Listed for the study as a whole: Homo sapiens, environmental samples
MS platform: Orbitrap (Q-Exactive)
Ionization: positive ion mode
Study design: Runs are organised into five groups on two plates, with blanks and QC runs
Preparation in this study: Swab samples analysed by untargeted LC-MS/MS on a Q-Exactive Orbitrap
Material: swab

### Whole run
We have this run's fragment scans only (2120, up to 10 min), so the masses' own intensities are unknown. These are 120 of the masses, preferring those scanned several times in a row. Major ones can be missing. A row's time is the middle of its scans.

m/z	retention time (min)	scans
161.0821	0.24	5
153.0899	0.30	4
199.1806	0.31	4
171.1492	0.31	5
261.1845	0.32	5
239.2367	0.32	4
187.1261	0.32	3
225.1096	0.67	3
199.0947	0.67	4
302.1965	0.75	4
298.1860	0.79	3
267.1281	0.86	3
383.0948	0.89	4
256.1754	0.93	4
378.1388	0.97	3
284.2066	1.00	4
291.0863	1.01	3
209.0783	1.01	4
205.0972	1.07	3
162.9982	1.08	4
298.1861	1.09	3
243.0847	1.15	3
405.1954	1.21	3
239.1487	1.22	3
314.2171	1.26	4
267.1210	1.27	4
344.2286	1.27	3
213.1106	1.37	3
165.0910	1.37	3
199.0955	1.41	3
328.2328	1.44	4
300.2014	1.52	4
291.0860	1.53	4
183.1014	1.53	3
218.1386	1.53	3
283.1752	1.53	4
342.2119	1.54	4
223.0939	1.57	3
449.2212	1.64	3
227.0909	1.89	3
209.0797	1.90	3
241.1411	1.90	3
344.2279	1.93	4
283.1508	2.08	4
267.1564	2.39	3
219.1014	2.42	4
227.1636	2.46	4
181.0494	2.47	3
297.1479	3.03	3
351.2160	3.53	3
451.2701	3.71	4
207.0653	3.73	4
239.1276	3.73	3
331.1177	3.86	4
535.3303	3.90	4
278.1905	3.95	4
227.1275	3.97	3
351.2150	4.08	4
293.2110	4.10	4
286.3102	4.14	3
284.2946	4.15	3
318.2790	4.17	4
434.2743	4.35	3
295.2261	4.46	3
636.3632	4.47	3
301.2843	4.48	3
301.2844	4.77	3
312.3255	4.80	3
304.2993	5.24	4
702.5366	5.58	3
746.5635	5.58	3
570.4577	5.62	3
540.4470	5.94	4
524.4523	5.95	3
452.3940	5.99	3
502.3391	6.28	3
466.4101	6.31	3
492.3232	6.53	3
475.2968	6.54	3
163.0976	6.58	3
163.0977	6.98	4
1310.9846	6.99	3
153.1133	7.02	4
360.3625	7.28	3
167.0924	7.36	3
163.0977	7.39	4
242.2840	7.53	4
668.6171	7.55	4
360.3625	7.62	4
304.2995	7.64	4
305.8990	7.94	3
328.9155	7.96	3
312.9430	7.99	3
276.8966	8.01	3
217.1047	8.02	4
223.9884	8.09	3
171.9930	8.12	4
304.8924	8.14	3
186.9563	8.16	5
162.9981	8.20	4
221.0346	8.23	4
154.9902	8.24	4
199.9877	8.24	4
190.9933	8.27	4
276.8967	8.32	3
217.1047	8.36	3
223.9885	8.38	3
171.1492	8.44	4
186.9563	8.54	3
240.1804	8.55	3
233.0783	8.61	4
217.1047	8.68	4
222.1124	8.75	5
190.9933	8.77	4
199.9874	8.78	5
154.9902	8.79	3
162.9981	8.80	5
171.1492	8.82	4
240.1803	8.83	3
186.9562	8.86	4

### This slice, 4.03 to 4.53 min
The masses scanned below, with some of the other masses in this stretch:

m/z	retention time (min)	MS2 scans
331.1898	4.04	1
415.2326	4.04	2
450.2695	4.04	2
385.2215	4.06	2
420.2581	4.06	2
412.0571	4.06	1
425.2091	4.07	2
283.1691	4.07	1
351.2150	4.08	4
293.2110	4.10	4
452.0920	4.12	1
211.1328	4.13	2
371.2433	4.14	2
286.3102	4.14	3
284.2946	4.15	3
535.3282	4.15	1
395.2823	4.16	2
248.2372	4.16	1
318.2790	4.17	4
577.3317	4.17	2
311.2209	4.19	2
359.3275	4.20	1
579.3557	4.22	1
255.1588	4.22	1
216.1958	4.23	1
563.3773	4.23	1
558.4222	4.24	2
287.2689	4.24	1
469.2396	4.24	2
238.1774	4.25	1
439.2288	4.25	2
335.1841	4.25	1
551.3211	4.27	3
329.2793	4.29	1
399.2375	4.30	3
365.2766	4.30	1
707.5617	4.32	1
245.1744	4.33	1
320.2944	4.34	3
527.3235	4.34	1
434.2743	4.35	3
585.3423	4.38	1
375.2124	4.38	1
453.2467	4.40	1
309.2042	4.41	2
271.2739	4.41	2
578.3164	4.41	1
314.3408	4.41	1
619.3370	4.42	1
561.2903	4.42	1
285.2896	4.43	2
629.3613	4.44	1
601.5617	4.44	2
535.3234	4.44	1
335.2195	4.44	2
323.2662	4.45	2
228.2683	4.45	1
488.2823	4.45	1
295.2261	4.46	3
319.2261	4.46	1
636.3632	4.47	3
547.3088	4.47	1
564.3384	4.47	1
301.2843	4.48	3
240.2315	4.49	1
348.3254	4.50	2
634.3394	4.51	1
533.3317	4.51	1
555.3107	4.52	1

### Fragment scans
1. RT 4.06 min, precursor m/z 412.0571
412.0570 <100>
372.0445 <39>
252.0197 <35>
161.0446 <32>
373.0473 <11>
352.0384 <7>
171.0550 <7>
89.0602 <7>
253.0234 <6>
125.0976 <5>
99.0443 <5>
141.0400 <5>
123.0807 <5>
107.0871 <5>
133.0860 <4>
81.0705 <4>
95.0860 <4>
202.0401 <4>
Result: Composition C17H13F3N3O4S+; not identified further.
Fragment ions: m/z 412.0570 C17H13F3N3O4S+ precursor; m/z 171.0550 C10H7N2O+; m/z 161.0446 C7H6F3N+•; m/z 99.0443 C5H7O2+; m/z 95.0860 C7H11+; m/z 81.0705 C6H9+

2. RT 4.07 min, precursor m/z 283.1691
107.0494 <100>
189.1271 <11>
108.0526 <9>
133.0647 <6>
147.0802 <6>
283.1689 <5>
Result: Composition C19H23O2+; not identified further.
Fragment ions: m/z 283.1689 C19H23O2+ precursor; m/z 189.1271 C13H17O+ loss of C6H6O; m/z 147.0802 C10H11O+ loss of C9H12O; m/z 133.0647 C9H9O+ loss of C10H14O; m/z 107.0494 C7H7O+ loss of C12H16O
Possible structures for C19H24O3 [M+H-H2O]+ (probability): Centrolobol, Oc1ccc(CCCCC(O)CCc2ccc(O)cc2)cc1 (0.10); not listed (0.90)

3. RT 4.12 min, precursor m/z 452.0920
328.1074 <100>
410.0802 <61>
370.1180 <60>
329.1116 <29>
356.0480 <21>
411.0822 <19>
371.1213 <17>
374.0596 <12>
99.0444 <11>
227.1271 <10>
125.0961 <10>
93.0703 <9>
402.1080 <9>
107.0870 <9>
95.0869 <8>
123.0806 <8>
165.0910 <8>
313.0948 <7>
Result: Ion C22H18N3O6S+, likely [M+H]+ of C22H17N3O6S; structure open. Likely class: Anthracenes.
Fragment ions: m/z 410.0802 C20H16N3O5S+ loss of C2H2O; m/z 402.1080 C22H16N3O5+ loss of H2OS; m/z 374.0596 C20H12N3O3S+ loss of C2H6O3; m/z 370.1180 C22H16N3O3+ loss of H2O3S; m/z 328.1074 C20H14N3O2+ loss of C2H4O4S; m/z 123.0806 C8H11O+; m/z 99.0444 C5H7O2+; m/z 93.0703 C7H9+
Possible structures for C22H17N3O6S [M+H]+ (probability): CC(=O)Nc1ccc(Nc2cc(S(=O)(=O)O)c(N)c3c2C(=O)c2ccccc2C3=O)cc1 (0.18); CC(=O)Nc1cccc(Nc2cc(S(=O)(=O)O)c(N)c3c2C(=O)c2ccccc2C3=O)c1 (0.14); not listed (0.68)

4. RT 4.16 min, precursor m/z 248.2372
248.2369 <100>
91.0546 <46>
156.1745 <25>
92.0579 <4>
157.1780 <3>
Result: Composition C17H30N+; not identified further. Likely class: Benzene and substituted derivatives.
Fragment ions: m/z 248.2369 C17H30N+ precursor; m/z 156.1745 C10H22N+ loss of C7H8; m/z 91.0546 C7H7+ loss of C10H23N

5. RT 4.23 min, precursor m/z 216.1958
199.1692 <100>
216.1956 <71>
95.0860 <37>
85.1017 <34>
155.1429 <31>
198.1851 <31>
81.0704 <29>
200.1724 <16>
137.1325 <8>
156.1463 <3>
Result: Tentatively NAE 10:0, CCCCCCCCCC(=O)NCCO or a related isomer (C12H25NO2, [M+H]+).
Fragment ions: m/z 216.1956 C12H26NO2+ precursor; m/z 199.1692 C12H23O2+ loss of NH3; m/z 198.1851 C12H24NO+ loss of H2O; m/z 155.1429 C10H19O+ loss of C2H7NO; m/z 137.1325 C10H17+; m/z 95.0860 C7H11+; m/z 85.1017 C6H13+ loss of C6H13NO2; m/z 81.0704 C6H9+
Possible structures for C12H25NO2 [M+H]+ (probability): NAE 10:0, CCCCCCCCCC(=O)NCCO (0.39); 2-aminoethyl decanoate, CCCCCCCCCC(=O)OCCN (0.07); not listed (0.54)

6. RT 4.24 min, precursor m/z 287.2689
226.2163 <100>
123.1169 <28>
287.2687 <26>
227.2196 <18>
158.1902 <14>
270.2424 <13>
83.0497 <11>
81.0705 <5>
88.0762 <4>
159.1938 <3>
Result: Ion C16H35N2O2+, likely [M+H]+ of C16H34N2O2; structure open.
Fragment ions: m/z 287.2687 C16H35N2O2+ precursor; m/z 270.2424 C16H32NO2+ loss of NH3; m/z 226.2163 C14H28NO+ loss of C2H7NO; m/z 158.1902 C10H24N+ loss of C6H11NO2; m/z 123.1169 C9H15+; m/z 88.0762 C4H10NO+ loss of C12H25NO; m/z 83.0497 C5H7O+; m/z 81.0705 C6H9+
Possible structures for C16H34N2O2 [M+H]+ (probability): N-[2-(2-hydroxyethylamino)ethyl]dodecanamide, CCCCCCCCCCCC(=O)NCCNCCO (0.24); not listed (0.76)

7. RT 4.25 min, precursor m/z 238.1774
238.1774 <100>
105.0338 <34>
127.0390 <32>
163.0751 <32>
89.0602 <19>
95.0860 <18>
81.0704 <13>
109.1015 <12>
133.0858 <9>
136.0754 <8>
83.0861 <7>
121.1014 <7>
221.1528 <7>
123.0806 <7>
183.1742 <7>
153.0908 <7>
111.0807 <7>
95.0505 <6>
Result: Elutes with scan 5, and the two masses fit one molecule, C12H25NO2, as [M+H]+ there and [M+Na]+ here. That would make the ion C12H25NNaO2+.

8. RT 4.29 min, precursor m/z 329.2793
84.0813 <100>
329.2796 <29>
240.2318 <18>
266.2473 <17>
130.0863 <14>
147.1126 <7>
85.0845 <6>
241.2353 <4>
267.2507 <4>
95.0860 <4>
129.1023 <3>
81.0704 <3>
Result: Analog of FA 14:1 amide of lysine; mass difference -26.0157, -C2H2. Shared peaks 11, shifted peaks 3. So [M+H]+ of C18H36N2O3. Suggests C2H2 fewer. Treat the relationship as a lead only.
Fragment ions: m/z 329.2796 C18H37N2O3+ precursor; m/z 266.2473 C17H32NO+ loss of CH5NO2; m/z 147.1126 C6H15N2O2+ loss of C12H22O; m/z 130.0863 C6H12NO2+ loss of C12H25NO; m/z 129.1023 C6H13N2O+; m/z 95.0860 C7H11+; m/z 84.0813 C5H10N+; m/z 81.0704 C6H9+

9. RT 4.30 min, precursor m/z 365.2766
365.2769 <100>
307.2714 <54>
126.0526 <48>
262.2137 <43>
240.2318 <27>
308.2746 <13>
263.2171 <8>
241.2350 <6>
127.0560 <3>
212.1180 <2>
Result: [M+Na]+ of C19H38N2O3: Lauramidopropyl betaine, CCCCCCCCCCCC(=O)NCCC[N+](C)(C)CC(=O)[O-], or an isomer much like it.
Fragment ions: m/z 365.2769 C19H38N2NaO3+ precursor; m/z 307.2714 C17H36N2NaO+ loss of C2H2O2; m/z 262.2137 C15H29NNaO+ loss of C4H9NO2; m/z 240.2318 C15H30NO+ loss of C4H8NNaO2; m/z 126.0526 C4H9NNaO2+

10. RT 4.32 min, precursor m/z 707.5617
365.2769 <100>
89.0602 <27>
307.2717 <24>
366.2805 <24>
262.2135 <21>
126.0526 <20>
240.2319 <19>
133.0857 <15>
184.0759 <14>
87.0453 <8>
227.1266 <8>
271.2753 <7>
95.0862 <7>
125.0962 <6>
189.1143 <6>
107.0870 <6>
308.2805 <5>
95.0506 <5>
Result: Elutes with scan 9, and together they fit one molecule, C19H38N2O3, as [M+Na]+ there and [2M+Na]+ here. The ion is then C38H76N4NaO6+.
Fragment ions: m/z 271.2753 C16H35N2O+; m/z 240.2319 C15H30NO+; m/z 189.1143 C10H13N4+; m/z 184.0759 C12H10NO+; m/z 126.0526 C4H9NNaO2+; m/z 125.0962 C8H13O+; m/z 95.0862 C7H11+

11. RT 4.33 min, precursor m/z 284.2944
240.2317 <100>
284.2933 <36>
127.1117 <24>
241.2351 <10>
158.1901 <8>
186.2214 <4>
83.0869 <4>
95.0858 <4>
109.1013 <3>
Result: Composition C18H38NO+; not identified further.
Fragment ions: m/z 284.2933 C18H38NO+ precursor; m/z 240.2317 C15H30NO+ loss of C3H8; m/z 186.2214 C12H28N+ loss of C6H10O; m/z 158.1901 C10H24N+ loss of C8H14O; m/z 127.1117 C8H15O+ loss of C10H23N

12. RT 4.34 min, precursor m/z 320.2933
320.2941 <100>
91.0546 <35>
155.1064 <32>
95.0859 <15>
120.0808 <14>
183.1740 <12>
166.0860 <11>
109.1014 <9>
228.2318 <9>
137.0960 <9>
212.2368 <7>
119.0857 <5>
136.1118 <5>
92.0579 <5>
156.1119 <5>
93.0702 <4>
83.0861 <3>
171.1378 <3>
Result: Composition C21H38NO+; not identified further.
Fragment ions: m/z 320.2941 C21H38NO+ precursor; m/z 228.2318 C14H30NO+ loss of C7H8; m/z 212.2368 C14H30N+ loss of C7H8O; m/z 183.1740 C12H23O+ loss of C9H15N; m/z 137.0960 C9H13O+ loss of C12H25N; m/z 136.1118 C9H14N+ loss of C12H24O; m/z 120.0808 C8H10N+; m/z 119.0857 C9H11+; m/z 109.1014 C8H13+; m/z 95.0859 C7H11+; m/z 93.0702 C7H9+; m/z 91.0546 C7H7+; m/z 83.0861 C6H11+
Possible structures for C21H38NO [M]+ (probability): benzyl-(2-hydroxydodecyl)-dimethylazanium, CCCCCCCCCCC(O)C[N+](C)(C)Cc1ccccc1 (0.18); not listed (0.82)

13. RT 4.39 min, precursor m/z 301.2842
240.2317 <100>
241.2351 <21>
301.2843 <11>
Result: Likely lauramidopropyl dimethylamine oxide, CCCCCCCCCCCC(=O)NCCC[N+](C)(C)[O-] or a close isomer (C17H36N2O2, [M+H]+). Likely class: Fatty Acyls.
Fragment ions: m/z 301.2843 C17H37N2O2+ precursor; m/z 240.2317 C15H30NO+ loss of C2H7NO

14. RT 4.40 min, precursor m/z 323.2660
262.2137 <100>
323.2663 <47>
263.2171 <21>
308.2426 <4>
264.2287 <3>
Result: Elutes with scan 13, and together they fit one molecule, C17H36N2O2, as [M+H]+ there and [M+Na]+ here. So this ion is probably C17H36N2NaO2+.
Fragment ions: m/z 323.2663 C17H36N2NaO2+ precursor; m/z 262.2137 C15H29NNaO+ loss of C2H7NO

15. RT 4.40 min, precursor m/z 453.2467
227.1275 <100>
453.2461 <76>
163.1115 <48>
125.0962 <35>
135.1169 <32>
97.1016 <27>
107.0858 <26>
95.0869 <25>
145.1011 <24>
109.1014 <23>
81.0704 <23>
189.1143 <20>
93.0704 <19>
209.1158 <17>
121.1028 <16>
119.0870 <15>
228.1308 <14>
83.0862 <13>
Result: Tentative composition C24H37O8+. Another ion of the same compound would help confirm this.
Fragment ions: m/z 453.2461 C24H37O8+ precursor; m/z 227.1275 C12H19O4+; m/z 163.1115 C11H15O+; m/z 145.1011 C11H13+; m/z 135.1169 C10H15+; m/z 125.0962 C8H13O+; m/z 109.1014 C8H13+; m/z 107.0858 C8H11+; m/z 97.1016 C7H13+; m/z 93.0704 C7H9+; m/z 83.0862 C6H11+; m/z 81.0704 C6H9+

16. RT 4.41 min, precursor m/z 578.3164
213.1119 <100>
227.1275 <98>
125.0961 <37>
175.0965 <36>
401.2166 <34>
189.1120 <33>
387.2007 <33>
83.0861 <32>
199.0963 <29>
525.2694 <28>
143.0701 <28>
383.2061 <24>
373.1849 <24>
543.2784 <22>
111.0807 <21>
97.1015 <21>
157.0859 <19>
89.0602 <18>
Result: Tentative composition C27H48NO12+.
Fragment ions: m/z 543.2784 C27H43O11+ loss of H2O + NH3; m/z 525.2694 C27H41O10+ loss of 2 H2O + NH3; m/z 401.2166 C20H33O8+ loss of C7H15NO4; m/z 387.2007 C19H31O8+ loss of C8H17NO4; m/z 383.2061 C20H31O7+ loss of C7H17NO5; m/z 373.1849 C18H29O8+; m/z 227.1275 C12H19O4+; m/z 213.1119 C11H17O4+; m/z 199.0963 C10H15O4+; m/z 189.1120 C9H17O4+; m/z 175.0965 C8H15O4+; m/z 157.0859 C8H13O3+; m/z 143.0701 C7H11O3+; m/z 125.0961 C8H13O+; m/z 111.0807 C7H11O+; m/z 97.1015 C7H13+; m/z 89.0602 C4H9O2+; m/z 83.0861 C6H11+

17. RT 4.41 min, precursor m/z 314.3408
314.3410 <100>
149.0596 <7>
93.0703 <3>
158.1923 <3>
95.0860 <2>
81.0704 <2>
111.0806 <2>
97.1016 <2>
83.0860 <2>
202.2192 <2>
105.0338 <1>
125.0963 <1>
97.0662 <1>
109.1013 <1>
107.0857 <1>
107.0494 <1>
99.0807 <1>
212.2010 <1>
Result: Composition C20H44NO+; not identified further. A better scan would help confirm this.

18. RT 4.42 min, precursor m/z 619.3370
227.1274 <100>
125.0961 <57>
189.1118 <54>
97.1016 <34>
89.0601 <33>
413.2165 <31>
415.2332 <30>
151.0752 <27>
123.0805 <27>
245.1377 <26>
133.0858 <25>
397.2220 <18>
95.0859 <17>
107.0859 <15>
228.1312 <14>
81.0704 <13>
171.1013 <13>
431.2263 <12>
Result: Small ions: 125.0961 C8H13O+, 123.0805 C8H11O+, 107.0859 C8H11+, 97.1016 C7H13+, 95.0859 C7H11+, 89.0601 C4H9O2+, 81.0704 C6H9+. Possible markers: 89.0601 (polyethylene glycol unit).

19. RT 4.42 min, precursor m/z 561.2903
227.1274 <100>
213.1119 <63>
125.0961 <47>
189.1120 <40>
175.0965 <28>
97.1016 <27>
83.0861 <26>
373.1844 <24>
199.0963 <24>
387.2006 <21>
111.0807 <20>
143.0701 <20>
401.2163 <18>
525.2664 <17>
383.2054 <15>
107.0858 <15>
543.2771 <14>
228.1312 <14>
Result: Tentative composition C27H45O12+.
Fragment ions: m/z 543.2771 C27H43O11+ loss of H2O; m/z 401.2163 C20H33O8+ loss of C7H12O4; m/z 387.2006 C19H31O8+ loss of C8H14O4; m/z 383.2054 C20H31O7+ loss of C7H14O5; m/z 373.1844 C18H29O8+ loss of C9H16O4; m/z 227.1274 C12H19O4+; m/z 213.1119 C11H17O4+; m/z 199.0963 C10H15O4+; m/z 189.1120 C9H17O4+; m/z 175.0965 C8H15O4+; m/z 143.0701 C7H11O3+; m/z 125.0961 C8H13O+; m/z 111.0807 C7H11O+; m/z 107.0858 C8H11+; m/z 97.1016 C7H13+; m/z 83.0861 C6H11+

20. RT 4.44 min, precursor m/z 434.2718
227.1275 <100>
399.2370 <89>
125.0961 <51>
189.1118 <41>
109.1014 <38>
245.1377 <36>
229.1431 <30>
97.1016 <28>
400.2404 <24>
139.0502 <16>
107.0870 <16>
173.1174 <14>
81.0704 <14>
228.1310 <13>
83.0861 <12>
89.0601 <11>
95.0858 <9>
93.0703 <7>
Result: Ion C21H40NO8+, likely [M+NH4]+ of C21H36O8; structure open.
Fragment ions: m/z 399.2370 C21H35O7+ loss of H2O + NH3; m/z 245.1377 C12H21O5+ loss of C9H19NO3; m/z 229.1431 C12H21O4+; m/z 227.1275 C12H19O4+; m/z 189.1118 C9H17O4+; m/z 173.1174 C9H17O3+; m/z 125.0961 C8H13O+; m/z 109.1014 C8H13+; m/z 97.1016 C7H13+; m/z 95.0858 C7H11+; m/z 93.0703 C7H9+; m/z 89.0601 C4H9O2+; m/z 83.0861 C6H11+; m/z 81.0704 C6H9+

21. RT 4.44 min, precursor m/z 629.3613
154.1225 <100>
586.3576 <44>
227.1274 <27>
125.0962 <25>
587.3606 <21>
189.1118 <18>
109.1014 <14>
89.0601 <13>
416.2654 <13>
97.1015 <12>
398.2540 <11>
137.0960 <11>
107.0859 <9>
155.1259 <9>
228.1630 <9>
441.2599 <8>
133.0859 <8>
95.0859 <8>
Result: Ion C31H53N2O11+, likely [M+H]+ of C31H52N2O11; structure open. A better scan would help confirm this.
Fragment ions: m/z 586.3576 C30H52NO10+ loss of HNCO; m/z 441.2599 C22H37N2O7+ loss of C9H16O4; m/z 416.2654 C21H38NO7+; m/z 398.2540 C21H36NO6+; m/z 227.1274 C12H19O4+; m/z 189.1118 C9H17O4+; m/z 154.1225 C9H16NO+; m/z 137.0960 C9H13O+; m/z 125.0962 C8H13O+; m/z 109.1014 C8H13+; m/z 107.0859 C8H11+; m/z 97.1015 C7H13+; m/z 95.0859 C7H11+; m/z 89.0601 C4H9O2+

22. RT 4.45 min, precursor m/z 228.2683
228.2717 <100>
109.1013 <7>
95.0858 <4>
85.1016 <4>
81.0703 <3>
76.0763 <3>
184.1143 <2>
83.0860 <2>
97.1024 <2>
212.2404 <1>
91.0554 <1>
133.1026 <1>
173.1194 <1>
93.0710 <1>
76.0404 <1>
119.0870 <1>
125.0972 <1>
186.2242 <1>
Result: Small ions: 85.1016 C6H13+. Tentative formulas, best first: C15H34N+ 0.39.

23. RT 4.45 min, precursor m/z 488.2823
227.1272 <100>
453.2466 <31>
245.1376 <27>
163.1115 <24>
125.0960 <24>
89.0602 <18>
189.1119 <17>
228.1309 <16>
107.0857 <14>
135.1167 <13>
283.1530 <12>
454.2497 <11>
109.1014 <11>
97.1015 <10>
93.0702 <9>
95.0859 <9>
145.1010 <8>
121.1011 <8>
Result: Neutral losses: H2O + NH3 to 453.2466. Small ions: 145.1010 C11H13+, 135.1167 C10H15+, 121.1011 C9H13+, 109.1014 C8H13+, 107.0857 C8H11+, 97.1015 C7H13+, 95.0859 C7H11+, 93.0702 C7H9+, 89.0602 C4H9O2+. Possible markers: 89.0602 (polyethylene glycol unit).

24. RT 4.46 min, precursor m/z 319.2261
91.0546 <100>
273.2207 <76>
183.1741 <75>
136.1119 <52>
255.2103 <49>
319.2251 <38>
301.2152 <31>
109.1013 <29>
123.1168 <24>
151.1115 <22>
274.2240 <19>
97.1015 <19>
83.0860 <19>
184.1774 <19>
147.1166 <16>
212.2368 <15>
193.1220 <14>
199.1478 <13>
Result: Composition C20H31O3+; not identified further.
Fragment ions: m/z 319.2251 C20H31O3+ precursor; m/z 301.2152 C20H29O2+ loss of H2O; m/z 273.2207 C19H29O+ loss of CH2O2; m/z 255.2103 C19H27+ loss of CH2O2 + H2O; m/z 199.1478 C15H19+ loss of C5H12O3; m/z 193.1220 C12H17O2+ loss of C8H14O; m/z 183.1741 C12H23O+ loss of C8H8O2; m/z 151.1115 C10H15O+ loss of C10H16O2; m/z 147.1166 C11H15+ loss of C9H16O3; m/z 123.1168 C9H15+ loss of C11H16O3; m/z 109.1013 C8H13+; m/z 97.1015 C7H13+; m/z 91.0546 C7H7+; m/z 83.0860 C6H11+

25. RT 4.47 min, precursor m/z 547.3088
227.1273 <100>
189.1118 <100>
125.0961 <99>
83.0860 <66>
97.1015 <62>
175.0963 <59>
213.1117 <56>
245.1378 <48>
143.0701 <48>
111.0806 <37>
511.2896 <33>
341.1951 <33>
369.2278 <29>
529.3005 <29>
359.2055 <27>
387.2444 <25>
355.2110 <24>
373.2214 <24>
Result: Tentative composition C27H47O11+.
Fragment ions: m/z 529.3005 C27H45O10+ loss of H2O; m/z 511.2896 C27H43O9+ loss of 2 H2O; m/z 373.2214 C19H33O7+ loss of C8H14O4; m/z 369.2278 C20H33O6+ loss of C7H14O5; m/z 359.2055 C18H31O7+ loss of C9H16O4; m/z 355.2110 C19H31O6+ loss of C8H16O5; m/z 341.1951 C18H29O6+; m/z 245.1378 C12H21O5+; m/z 227.1273 C12H19O4+; m/z 213.1117 C11H17O4+; m/z 189.1118 C9H17O4+; m/z 175.0963 C8H15O4+; m/z 143.0701 C7H11O3+; m/z 125.0961 C8H13O+; m/z 111.0806 C7H11O+; m/z 97.1015 C7H13+; m/z 83.0860 C6H11+

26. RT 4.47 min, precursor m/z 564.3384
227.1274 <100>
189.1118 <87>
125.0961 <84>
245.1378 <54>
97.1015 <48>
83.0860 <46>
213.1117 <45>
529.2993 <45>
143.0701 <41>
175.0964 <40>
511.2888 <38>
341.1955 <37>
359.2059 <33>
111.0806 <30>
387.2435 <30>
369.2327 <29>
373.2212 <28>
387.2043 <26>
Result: Composition C27H50NO11+; not identified further.
Fragment ions: m/z 529.2993 C27H45O10+ loss of H2O + NH3; m/z 511.2888 C27H43O9+ loss of 2 H2O + NH3; m/z 373.2212 C19H33O7+ loss of C8H17NO4; m/z 359.2059 C18H31O7+; m/z 341.1955 C18H29O6+; m/z 245.1378 C12H21O5+; m/z 227.1274 C12H19O4+; m/z 213.1117 C11H17O4+; m/z 189.1118 C9H17O4+; m/z 175.0964 C8H15O4+; m/z 143.0701 C7H11O3+; m/z 125.0961 C8H13O+; m/z 111.0806 C7H11O+; m/z 97.1015 C7H13+; m/z 83.0860 C6H11+

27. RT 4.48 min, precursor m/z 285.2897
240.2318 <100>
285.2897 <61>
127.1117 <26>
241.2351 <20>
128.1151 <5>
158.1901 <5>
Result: Likely N-[3-(Dimethylamino)propyl]dodecanamide, CCCCCCCCCCCC(=O)NCCCN(C)C or a close isomer (C17H36N2O, [M+H]+).
Fragment ions: m/z 285.2897 C17H37N2O+ precursor; m/z 240.2318 C15H30NO+ loss of C2H7N; m/z 158.1901 C10H24N+ loss of C7H13NO; m/z 127.1117 C8H15O+ loss of C9H22N2

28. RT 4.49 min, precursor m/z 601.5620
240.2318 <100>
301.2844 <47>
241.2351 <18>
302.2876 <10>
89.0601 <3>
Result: Appears at about the same time as scan 13, and together they fit one molecule, C17H36N2O2, as [M+H]+ there and [2M+H]+ here. That would make the ion C34H73N4O4+.
Fragment ions: m/z 301.2844 C17H37N2O2+; m/z 240.2318 C15H30NO+

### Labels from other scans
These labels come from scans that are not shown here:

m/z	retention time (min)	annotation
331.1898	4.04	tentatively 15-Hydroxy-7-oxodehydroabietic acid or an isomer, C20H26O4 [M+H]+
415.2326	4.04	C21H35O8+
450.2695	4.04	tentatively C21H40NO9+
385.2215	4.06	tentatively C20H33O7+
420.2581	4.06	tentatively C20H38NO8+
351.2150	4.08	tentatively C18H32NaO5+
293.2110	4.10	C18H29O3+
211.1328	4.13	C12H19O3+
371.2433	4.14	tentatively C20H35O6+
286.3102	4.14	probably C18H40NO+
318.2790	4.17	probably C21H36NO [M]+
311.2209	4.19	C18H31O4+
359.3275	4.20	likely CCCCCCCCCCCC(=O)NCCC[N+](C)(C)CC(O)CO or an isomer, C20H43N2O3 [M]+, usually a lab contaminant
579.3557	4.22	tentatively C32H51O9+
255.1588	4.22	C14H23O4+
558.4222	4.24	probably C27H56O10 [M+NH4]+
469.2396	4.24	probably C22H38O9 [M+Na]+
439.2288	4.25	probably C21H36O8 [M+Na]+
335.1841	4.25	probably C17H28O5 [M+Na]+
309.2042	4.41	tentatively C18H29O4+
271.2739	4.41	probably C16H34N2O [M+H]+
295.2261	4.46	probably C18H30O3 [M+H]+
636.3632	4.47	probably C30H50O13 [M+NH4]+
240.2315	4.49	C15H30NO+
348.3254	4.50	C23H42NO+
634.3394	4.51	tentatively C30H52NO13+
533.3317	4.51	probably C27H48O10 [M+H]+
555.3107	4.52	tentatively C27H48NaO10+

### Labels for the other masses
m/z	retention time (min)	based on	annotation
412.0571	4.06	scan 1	C17H13F3N3O4S+
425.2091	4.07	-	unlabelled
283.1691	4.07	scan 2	C19H23O2+
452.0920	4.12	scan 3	probably C22H17N3O6S [M+H]+
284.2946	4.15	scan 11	C18H38NO+
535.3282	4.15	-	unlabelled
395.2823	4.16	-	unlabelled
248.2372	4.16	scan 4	C17H30N+
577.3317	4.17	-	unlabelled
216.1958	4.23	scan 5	tentatively NAE 10:0 or an isomer, C12H25NO2 [M+H]+
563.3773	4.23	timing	probably [M+Na]+ of the molecule that gives 558.4222 (C27H56O10)
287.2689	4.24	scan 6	probably C16H34N2O2 [M+H]+
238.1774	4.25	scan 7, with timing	probably [M+Na]+ of the molecule that gives 216.1958 (tentatively NAE 10:0 or an isomer)
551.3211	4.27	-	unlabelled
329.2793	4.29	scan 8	probably C18H36N2O3 [M+H]+
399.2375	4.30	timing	probably [M+H-H2O]+ of the molecule that gives 434.2743 (C21H36O8)
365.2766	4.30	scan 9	Lauramidopropyl betaine or an isomer, C19H38N2O3 [M+Na]+, usually a lab contaminant
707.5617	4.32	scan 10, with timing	probably [2M+Na]+ of the molecule that gives 365.2766 (Lauramidopropyl betaine or an isomer), usually a lab contaminant
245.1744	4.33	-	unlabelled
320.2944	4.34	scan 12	C21H38NO+
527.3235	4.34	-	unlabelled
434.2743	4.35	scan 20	probably C21H36O8 [M+NH4]+
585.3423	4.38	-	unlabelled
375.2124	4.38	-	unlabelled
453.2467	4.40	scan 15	tentatively C24H37O8+
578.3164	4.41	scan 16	tentatively C27H48NO12+
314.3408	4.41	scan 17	probably C20H44NO+
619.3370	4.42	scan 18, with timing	probably [M+H]+ of the molecule that gives 636.3632 (C30H50O13)
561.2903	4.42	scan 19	tentatively C27H45O12+
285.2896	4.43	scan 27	likely N-[3-(Dimethylamino)propyl]dodecanamide or an isomer, C17H36N2O [M+H]+, usually a lab contaminant
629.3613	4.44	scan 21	probably C31H52N2O11 [M+H]+
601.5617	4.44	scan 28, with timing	probably [2M+H]+ of the molecule that gives 301.2843 (likely lauramidopropyl dimethylamine oxide or an isomer), usually a lab contaminant
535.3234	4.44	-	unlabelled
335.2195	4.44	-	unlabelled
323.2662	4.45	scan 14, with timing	probably [M+Na]+ of the molecule that gives 301.2843 (likely lauramidopropyl dimethylamine oxide or an isomer), usually a lab contaminant
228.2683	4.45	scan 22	unlabelled
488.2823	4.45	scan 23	unlabelled
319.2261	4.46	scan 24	C20H31O3+
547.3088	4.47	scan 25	tentatively C27H47O11+
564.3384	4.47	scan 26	C27H50NO11+
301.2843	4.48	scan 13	likely lauramidopropyl dimethylamine oxide or an isomer, C17H36N2O2 [M+H]+, usually a lab contaminant

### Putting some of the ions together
- At 4.23 min, 2 masses probably come from one molecule, tentatively NAE 10:0 or an isomer (C12H25NO2): 216.1958 [M+H]+ and 238.1774 [M+Na]+.
- At 4.24 min, 2 masses probably come from one molecule, C27H56O10: 558.4222 [M+NH4]+ and 563.3773 [M+Na]+.
- At 4.30 min, 2 masses probably come from one molecule, Lauramidopropyl betaine or an isomer (C19H38N2O3), usually a lab contaminant: 365.2766 [M+Na]+ and 707.5617 [2M+Na]+.
- At 4.35 min, 2 masses probably come from one molecule, C21H36O8: 434.2743 [M+NH4]+ and 399.2375 [M+H-H2O]+.
- At 4.47 min, 2 masses probably come from one molecule, C30H50O13: 636.3632 [M+NH4]+ and 619.3370 [M+H]+.
- At 4.48 min, 3 masses probably come from one molecule, likely lauramidopropyl dimethylamine oxide or an isomer (C17H36N2O2), usually a lab contaminant: 301.2843 [M+H]+, 323.2662 [M+Na]+ and 601.5617 [2M+H]+.